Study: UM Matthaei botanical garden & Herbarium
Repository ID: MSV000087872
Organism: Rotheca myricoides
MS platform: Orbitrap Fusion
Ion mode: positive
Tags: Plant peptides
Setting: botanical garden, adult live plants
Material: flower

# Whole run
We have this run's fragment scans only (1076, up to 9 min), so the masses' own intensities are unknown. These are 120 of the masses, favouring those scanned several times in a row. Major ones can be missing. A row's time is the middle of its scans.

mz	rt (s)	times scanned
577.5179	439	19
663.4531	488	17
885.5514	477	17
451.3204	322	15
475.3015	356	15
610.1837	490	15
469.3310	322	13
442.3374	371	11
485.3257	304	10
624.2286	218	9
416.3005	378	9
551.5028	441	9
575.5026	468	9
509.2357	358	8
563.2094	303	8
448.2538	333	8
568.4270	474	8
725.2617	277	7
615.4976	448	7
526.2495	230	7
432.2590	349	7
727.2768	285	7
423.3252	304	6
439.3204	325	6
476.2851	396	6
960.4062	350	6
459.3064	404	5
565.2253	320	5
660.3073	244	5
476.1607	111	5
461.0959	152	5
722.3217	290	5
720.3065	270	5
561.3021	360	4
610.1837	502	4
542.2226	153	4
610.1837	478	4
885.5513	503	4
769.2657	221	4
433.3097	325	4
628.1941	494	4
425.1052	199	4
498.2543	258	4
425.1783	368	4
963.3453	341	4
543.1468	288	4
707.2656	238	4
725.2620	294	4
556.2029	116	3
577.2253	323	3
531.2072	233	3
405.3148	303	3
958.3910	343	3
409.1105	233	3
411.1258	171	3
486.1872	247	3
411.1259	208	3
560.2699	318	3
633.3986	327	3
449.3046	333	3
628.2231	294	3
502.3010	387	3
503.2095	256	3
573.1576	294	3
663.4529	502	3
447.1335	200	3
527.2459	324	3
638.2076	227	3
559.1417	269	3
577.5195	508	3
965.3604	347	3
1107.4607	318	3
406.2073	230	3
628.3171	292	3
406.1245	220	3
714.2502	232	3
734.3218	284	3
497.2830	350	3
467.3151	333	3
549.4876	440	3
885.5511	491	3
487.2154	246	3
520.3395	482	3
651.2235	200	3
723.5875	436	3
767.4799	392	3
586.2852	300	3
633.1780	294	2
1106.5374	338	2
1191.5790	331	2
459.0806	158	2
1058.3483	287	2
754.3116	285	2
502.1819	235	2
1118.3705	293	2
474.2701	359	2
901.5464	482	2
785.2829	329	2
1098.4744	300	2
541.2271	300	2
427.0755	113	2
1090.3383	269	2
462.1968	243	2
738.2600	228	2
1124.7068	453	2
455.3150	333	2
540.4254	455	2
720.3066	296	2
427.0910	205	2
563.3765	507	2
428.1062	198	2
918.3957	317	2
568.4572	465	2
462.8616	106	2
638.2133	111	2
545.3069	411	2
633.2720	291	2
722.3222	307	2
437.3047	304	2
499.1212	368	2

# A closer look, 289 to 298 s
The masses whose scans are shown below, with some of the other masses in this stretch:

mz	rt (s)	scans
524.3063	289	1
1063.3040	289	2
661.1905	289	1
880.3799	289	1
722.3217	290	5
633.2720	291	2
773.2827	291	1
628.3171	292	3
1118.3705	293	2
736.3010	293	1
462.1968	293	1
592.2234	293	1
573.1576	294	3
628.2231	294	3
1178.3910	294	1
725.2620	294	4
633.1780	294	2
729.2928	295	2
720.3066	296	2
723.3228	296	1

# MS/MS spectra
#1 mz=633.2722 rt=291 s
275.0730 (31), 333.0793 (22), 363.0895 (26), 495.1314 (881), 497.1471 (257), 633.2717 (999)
Ion C27H46NaO15+, likely [M+Na]+ of C27H46O15; structure open. (p = 0.98).
Peak formulas, by exact mass:
  495.1314 = C17H28NaO15+
  497.1471 = C17H30NaO15+
  633.2717 = C27H46NaO15+ precursor

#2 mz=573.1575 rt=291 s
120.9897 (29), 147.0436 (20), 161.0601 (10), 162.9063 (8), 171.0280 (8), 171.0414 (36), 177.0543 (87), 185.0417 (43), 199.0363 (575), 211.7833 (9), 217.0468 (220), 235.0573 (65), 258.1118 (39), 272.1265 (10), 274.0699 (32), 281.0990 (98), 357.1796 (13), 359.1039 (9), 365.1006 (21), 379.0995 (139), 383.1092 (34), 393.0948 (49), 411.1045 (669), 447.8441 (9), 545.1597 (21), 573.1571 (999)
Ion C26H30NaO13+, likely [M+Na]+ of C26H30O13; structure open. (p = 0.99).
Peak formulas, by exact mass:
  120.9897 = C4H2NaO3+
  171.0414 = C9H8NaO2+
  177.0543 = C10H9O3+
  185.0417 = C6H10NaO5+
  199.0363 = C10H8NaO3+
  217.0468 = C10H10NaO4+
  235.0573 = C10H12NaO5+
  281.0990 = C12H18NaO6+
  379.0995 = C16H20NaO9+
  383.1092 = C19H20NaO7+
  393.0948 = C20H18NaO7+
  411.1045 = C20H20NaO8+
  573.1571 = C26H30NaO13+ precursor

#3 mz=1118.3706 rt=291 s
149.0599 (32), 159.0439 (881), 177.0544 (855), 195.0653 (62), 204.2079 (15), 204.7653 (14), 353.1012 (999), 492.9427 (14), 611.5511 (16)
Ion C52H64NO26+, likely [2M+NH4]+ of C26H30O13; structure open. (p = 0.92). Likely class: Lignan glycosides. This ion alone may not settle the call.
Peak formulas, by exact mass:
  159.0439 = C10H7O2+
  177.0544 = C10H9O3+
  195.0653 = C10H11O4+
  353.1012 = C20H17O6+

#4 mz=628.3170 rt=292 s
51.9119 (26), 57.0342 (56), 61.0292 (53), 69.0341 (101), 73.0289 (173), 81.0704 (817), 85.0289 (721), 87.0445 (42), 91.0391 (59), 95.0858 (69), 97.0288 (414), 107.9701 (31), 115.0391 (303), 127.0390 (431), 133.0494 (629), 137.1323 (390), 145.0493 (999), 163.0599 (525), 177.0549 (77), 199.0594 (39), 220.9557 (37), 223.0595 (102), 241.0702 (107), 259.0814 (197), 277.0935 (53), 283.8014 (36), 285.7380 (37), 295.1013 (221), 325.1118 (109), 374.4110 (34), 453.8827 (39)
Appears at about the same time as scan 1, and the two masses fit one molecule, C27H46O15, as [M+Na]+ there and [M+NH4]+ here. That would make the ion C27H50NO15+.
Peak formulas, by exact mass:
  57.0342 = C3H5O+
  61.0292 = C2H5O2+
  69.0341 = C4H5O+
  73.0289 = C3H5O2+
  81.0704 = C6H9+
  85.0289 = C4H5O2+
  87.0445 = C4H7O2+
  91.0391 = C3H7O3+
  95.0858 = C7H11+
  97.0288 = C5H5O2+
  115.0391 = C5H7O3+
  127.0390 = C6H7O3+
  133.0494 = C5H9O4+
  137.1323 = C10H17+
  145.0493 = C6H9O4+
  163.0599 = C6H11O5+
  177.0549 = C10H9O3+
  223.0595 = C11H11O5+
  241.0702 = C11H13O6+
  259.0814 = C11H15O7+
  295.1013 = C11H19O9+
  325.1118 = C12H21O10+

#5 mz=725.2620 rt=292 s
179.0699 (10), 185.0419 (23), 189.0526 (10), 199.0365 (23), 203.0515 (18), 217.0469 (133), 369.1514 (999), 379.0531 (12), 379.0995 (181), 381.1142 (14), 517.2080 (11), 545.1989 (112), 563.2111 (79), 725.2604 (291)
Ion C32H46NaO17+, likely [M+Na]+ of C32H46O17; structure open. (p = 0.99).
Peak formulas, by exact mass:
  217.0469 = C10H10NaO4+
  369.1514 = C16H26NaO8+
  379.0995 = C16H20NaO9+
  545.1989 = C26H34NaO11+
  725.2604 = C32H46NaO17+ precursor

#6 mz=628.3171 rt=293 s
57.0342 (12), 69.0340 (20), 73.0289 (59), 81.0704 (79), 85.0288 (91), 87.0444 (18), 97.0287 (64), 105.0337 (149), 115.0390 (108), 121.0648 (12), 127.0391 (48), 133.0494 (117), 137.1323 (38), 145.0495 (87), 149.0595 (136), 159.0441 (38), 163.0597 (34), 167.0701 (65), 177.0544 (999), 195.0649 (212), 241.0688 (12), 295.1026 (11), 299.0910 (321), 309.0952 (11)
Appears at about the same time as scan 1, and the two masses fit one molecule, C27H46O15, as [M+Na]+ there and [M+NH4]+ here. The ion is then C27H50NO15+.
Peak formulas, by exact mass:
  73.0289 = C3H5O2+
  81.0704 = C6H9+
  85.0288 = C4H5O2+
  97.0287 = C5H5O2+
  105.0337 = C7H5O+
  115.0390 = C5H7O3+
  127.0391 = C6H7O3+
  133.0494 = C5H9O4+
  145.0495 = C6H9O4+
  149.0595 = C9H9O2+
  167.0701 = C9H11O3+
  177.0544 = C10H9O3+
  195.0649 = C10H11O4+
  299.0910 = C17H15O5+

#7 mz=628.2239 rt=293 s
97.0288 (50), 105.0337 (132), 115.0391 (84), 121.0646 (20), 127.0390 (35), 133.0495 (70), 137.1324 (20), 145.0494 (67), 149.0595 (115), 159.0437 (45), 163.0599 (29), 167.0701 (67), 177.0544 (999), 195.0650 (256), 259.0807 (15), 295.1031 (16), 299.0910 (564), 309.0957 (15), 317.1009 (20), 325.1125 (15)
Ion C28H38NO15+, likely [M+NH4]+ of C28H34O15; structure open. (p = 1.00).
Peak formulas, by exact mass:
  97.0288 = C5H5O2+
  105.0337 = C7H5O+
  115.0391 = C5H7O3+
  133.0495 = C5H9O4+
  145.0494 = C6H9O4+
  149.0595 = C9H9O2+
  159.0437 = C10H7O2+
  167.0701 = C9H11O3+
  177.0544 = C10H9O3+
  195.0650 = C10H11O4+
  299.0910 = C17H15O5+

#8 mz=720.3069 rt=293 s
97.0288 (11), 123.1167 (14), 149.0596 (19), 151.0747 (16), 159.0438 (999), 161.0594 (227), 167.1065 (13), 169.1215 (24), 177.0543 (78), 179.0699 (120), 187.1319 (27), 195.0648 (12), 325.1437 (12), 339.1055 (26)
Elutes with scan 5, and together they fit one molecule, C32H46O17, as [M+Na]+ there and [M+NH4]+ here. So this ion is probably C32H50NO17+.
Peak formulas, by exact mass:
  159.0438 = C10H7O2+
  161.0594 = C10H9O2+
  177.0543 = C10H9O3+
  179.0699 = C10H11O3+

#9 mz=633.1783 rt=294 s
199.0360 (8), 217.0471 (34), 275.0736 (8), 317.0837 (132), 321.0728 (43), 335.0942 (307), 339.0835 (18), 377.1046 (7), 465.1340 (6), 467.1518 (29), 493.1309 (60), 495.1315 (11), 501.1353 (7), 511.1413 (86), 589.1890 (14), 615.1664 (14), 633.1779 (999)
Appears at about the same time as scan 7, and together they fit one molecule, C28H34O15, as [M+NH4]+ there and [M+Na]+ here. The ion is then C28H34NaO15+.
Peak formulas, by exact mass:
  217.0471 = C10H10NaO4+
  317.0837 = C11H18NaO9+
  321.0728 = C17H14NaO5+
  335.0942 = C11H20NaO10+
  339.0835 = C17H16NaO6+
  467.1518 = C20H28NaO11+
  493.1309 = C21H26NaO12+
  511.1413 = C21H28NaO13+
  589.1890 = C27H34NaO13+ (CO2 lost)
  615.1664 = C28H32NaO14+ (H2O lost)
  633.1779 = C28H34NaO15+ precursor
Candidates for C28H34O15 [M+Na]+, with the chance of each:
  O=C(O)C1=COC(OC2OC(COC3OCC(O)C(O)C3O)C(O)C(O)C2O)C2=C(COC(=O)c3ccccc3)CCC12, p=0.25
  none of these, p=0.75

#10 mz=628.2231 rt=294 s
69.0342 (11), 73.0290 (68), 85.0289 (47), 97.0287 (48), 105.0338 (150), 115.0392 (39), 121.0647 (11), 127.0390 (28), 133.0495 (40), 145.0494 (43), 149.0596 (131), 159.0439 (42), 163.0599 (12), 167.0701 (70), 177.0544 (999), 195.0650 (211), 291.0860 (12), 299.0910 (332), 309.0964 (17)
Ion C28H38NO15+, likely [M+NH4]+ of C28H34O15; structure open. (p = 1.00).
Peak formulas, by exact mass:
  73.0290 = C3H5O2+
  85.0289 = C4H5O2+
  97.0287 = C5H5O2+
  105.0338 = C7H5O+
  133.0495 = C5H9O4+
  145.0494 = C6H9O4+
  149.0596 = C9H9O2+
  159.0439 = C10H7O2+
  167.0701 = C9H11O3+
  177.0544 = C10H9O3+
  195.0650 = C10H11O4+
  299.0910 = C17H15O5+

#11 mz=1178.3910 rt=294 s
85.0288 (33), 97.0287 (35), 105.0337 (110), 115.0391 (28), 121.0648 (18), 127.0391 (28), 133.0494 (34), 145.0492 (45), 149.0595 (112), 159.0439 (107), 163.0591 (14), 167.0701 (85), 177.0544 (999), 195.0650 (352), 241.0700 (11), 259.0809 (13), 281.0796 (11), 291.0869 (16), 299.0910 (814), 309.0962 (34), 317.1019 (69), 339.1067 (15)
Ion C54H68NO28+, likely [2M+NH4]+ of C27H32O14; structure open. This ion alone may not settle the call. (p = 0.80).
Peak formulas, by exact mass:
  105.0337 = C7H5O+
  145.0492 = C6H9O4+
  149.0595 = C9H9O2+
  159.0439 = C10H7O2+
  167.0701 = C9H11O3+
  177.0544 = C10H9O3+
  195.0650 = C10H11O4+
  299.0910 = C17H15O5+
  317.1019 = C17H17O6+

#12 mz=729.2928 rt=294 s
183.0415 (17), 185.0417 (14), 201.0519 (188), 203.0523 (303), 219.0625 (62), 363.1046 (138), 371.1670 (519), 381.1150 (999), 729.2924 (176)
Ion C32H50NaO17+, likely [M+Na]+ of C32H50O17; structure open. (p = 0.99).
Peak formulas, by exact mass:
  201.0519 = C10H10NaO3+
  203.0523 = C6H12NaO6+
  219.0625 = C10H12NaO4+
  363.1046 = C16H20NaO8+
  371.1670 = C16H28NaO8+
  381.1150 = C16H22NaO9+
  729.2924 = C32H50NaO17+ precursor

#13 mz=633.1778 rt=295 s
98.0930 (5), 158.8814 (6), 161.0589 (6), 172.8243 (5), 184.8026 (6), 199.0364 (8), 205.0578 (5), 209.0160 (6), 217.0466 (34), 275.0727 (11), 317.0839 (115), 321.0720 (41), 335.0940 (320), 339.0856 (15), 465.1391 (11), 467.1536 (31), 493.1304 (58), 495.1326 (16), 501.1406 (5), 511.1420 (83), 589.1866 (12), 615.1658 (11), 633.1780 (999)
Appears at about the same time as scan 7, and the two masses fit one molecule, C28H34O15, as [M+NH4]+ there and [M+Na]+ here. That would make the ion C28H34NaO15+.
Peak formulas, by exact mass:
  217.0466 = C10H10NaO4+
  317.0839 = C11H18NaO9+
  335.0940 = C11H20NaO10+
  339.0856 = C19H15O6+
  493.1304 = C21H26NaO12+
  511.1420 = C21H28NaO13+
  633.1780 = C28H34NaO15+ precursor
Candidates for C28H34O15 [M+Na]+, with the chance of each:
  O=C(O)C1=COC(OC2OC(COC3OCC(O)C(O)C3O)C(O)C(O)C2O)C2=C(COC(=O)c3ccccc3)CCC12, p=0.25
  none of these, p=0.75

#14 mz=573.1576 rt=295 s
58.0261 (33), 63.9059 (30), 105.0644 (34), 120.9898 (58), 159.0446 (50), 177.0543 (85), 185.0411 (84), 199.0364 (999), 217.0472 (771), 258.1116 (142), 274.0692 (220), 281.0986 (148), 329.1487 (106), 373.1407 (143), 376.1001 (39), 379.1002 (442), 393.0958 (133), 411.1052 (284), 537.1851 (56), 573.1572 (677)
Ion C26H30NaO13+, likely [M+Na]+ of C26H30O13; structure open. (p = 0.99).
Peak formulas, by exact mass:
  120.9898 = C4H2NaO3+
  159.0446 = C10H7O2+
  177.0543 = C10H9O3+
  185.0411 = C6H10NaO5+
  199.0364 = C10H8NaO3+
  217.0472 = C10H10NaO4+
  274.0692 = C11H14O8+•
  281.0986 = C12H18NaO6+
  373.1407 = C22H22NaO4+
  379.1002 = C16H20NaO9+
  393.0958 = C20H18NaO7+
  411.1052 = C20H20NaO8+
  573.1572 = C26H30NaO13+ precursor

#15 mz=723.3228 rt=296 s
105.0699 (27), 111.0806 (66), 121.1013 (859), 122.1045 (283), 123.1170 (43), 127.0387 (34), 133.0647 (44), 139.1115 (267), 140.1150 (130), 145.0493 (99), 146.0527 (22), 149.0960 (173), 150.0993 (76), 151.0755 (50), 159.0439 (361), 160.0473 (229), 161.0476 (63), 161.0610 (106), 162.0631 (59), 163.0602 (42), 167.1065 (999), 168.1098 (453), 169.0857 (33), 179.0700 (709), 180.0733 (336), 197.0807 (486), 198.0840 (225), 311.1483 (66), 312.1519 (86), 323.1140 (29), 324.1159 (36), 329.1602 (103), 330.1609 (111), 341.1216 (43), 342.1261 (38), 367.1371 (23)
Ion formula probably C32H52NO17+. What was isolated is the M+1 isotope of that ion. (p = 0.69)

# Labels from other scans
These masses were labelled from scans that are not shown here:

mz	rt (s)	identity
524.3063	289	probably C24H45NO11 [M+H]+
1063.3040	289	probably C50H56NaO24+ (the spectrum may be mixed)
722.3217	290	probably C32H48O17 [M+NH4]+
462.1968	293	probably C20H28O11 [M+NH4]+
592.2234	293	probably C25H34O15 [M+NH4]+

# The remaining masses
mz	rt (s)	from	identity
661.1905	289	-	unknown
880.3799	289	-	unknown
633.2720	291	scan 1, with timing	probably [M+Na]+ of the molecule that gives 628.3171 (C27H46O15)
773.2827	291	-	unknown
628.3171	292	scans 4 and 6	probably C27H46O15 [M+NH4]+
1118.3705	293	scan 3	probably C26H30O13 [2M+NH4]+
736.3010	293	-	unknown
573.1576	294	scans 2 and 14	probably C26H30O13 [M+Na]+
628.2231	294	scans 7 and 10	probably C28H34O15 [M+NH4]+
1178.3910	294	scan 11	probably C27H32O14 [2M+NH4]+
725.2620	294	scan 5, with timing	probably [M+Na]+ of the molecule that gives 720.3066 (C32H46O17)
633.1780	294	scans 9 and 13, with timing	probably [M+Na]+ of the molecule that gives 628.2231 (C28H34O15)
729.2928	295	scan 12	probably C32H50O17 [M+Na]+
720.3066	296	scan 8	probably C32H46O17 [M+NH4]+
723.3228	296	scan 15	perhaps an isotope peak of C32H52NO17+

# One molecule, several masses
- At 292 s, 2 masses probably come from one molecule, C27H46O15: 628.3171 [M+NH4]+ and 633.2720 [M+Na]+.
- At 294 s, 2 masses probably come from one molecule, C28H34O15: 628.2231 [M+NH4]+ and 633.1780 [M+Na]+.
- At 296 s, 2 masses probably come from one molecule, C32H46O17: 720.3066 [M+NH4]+ and 725.2620 [M+Na]+.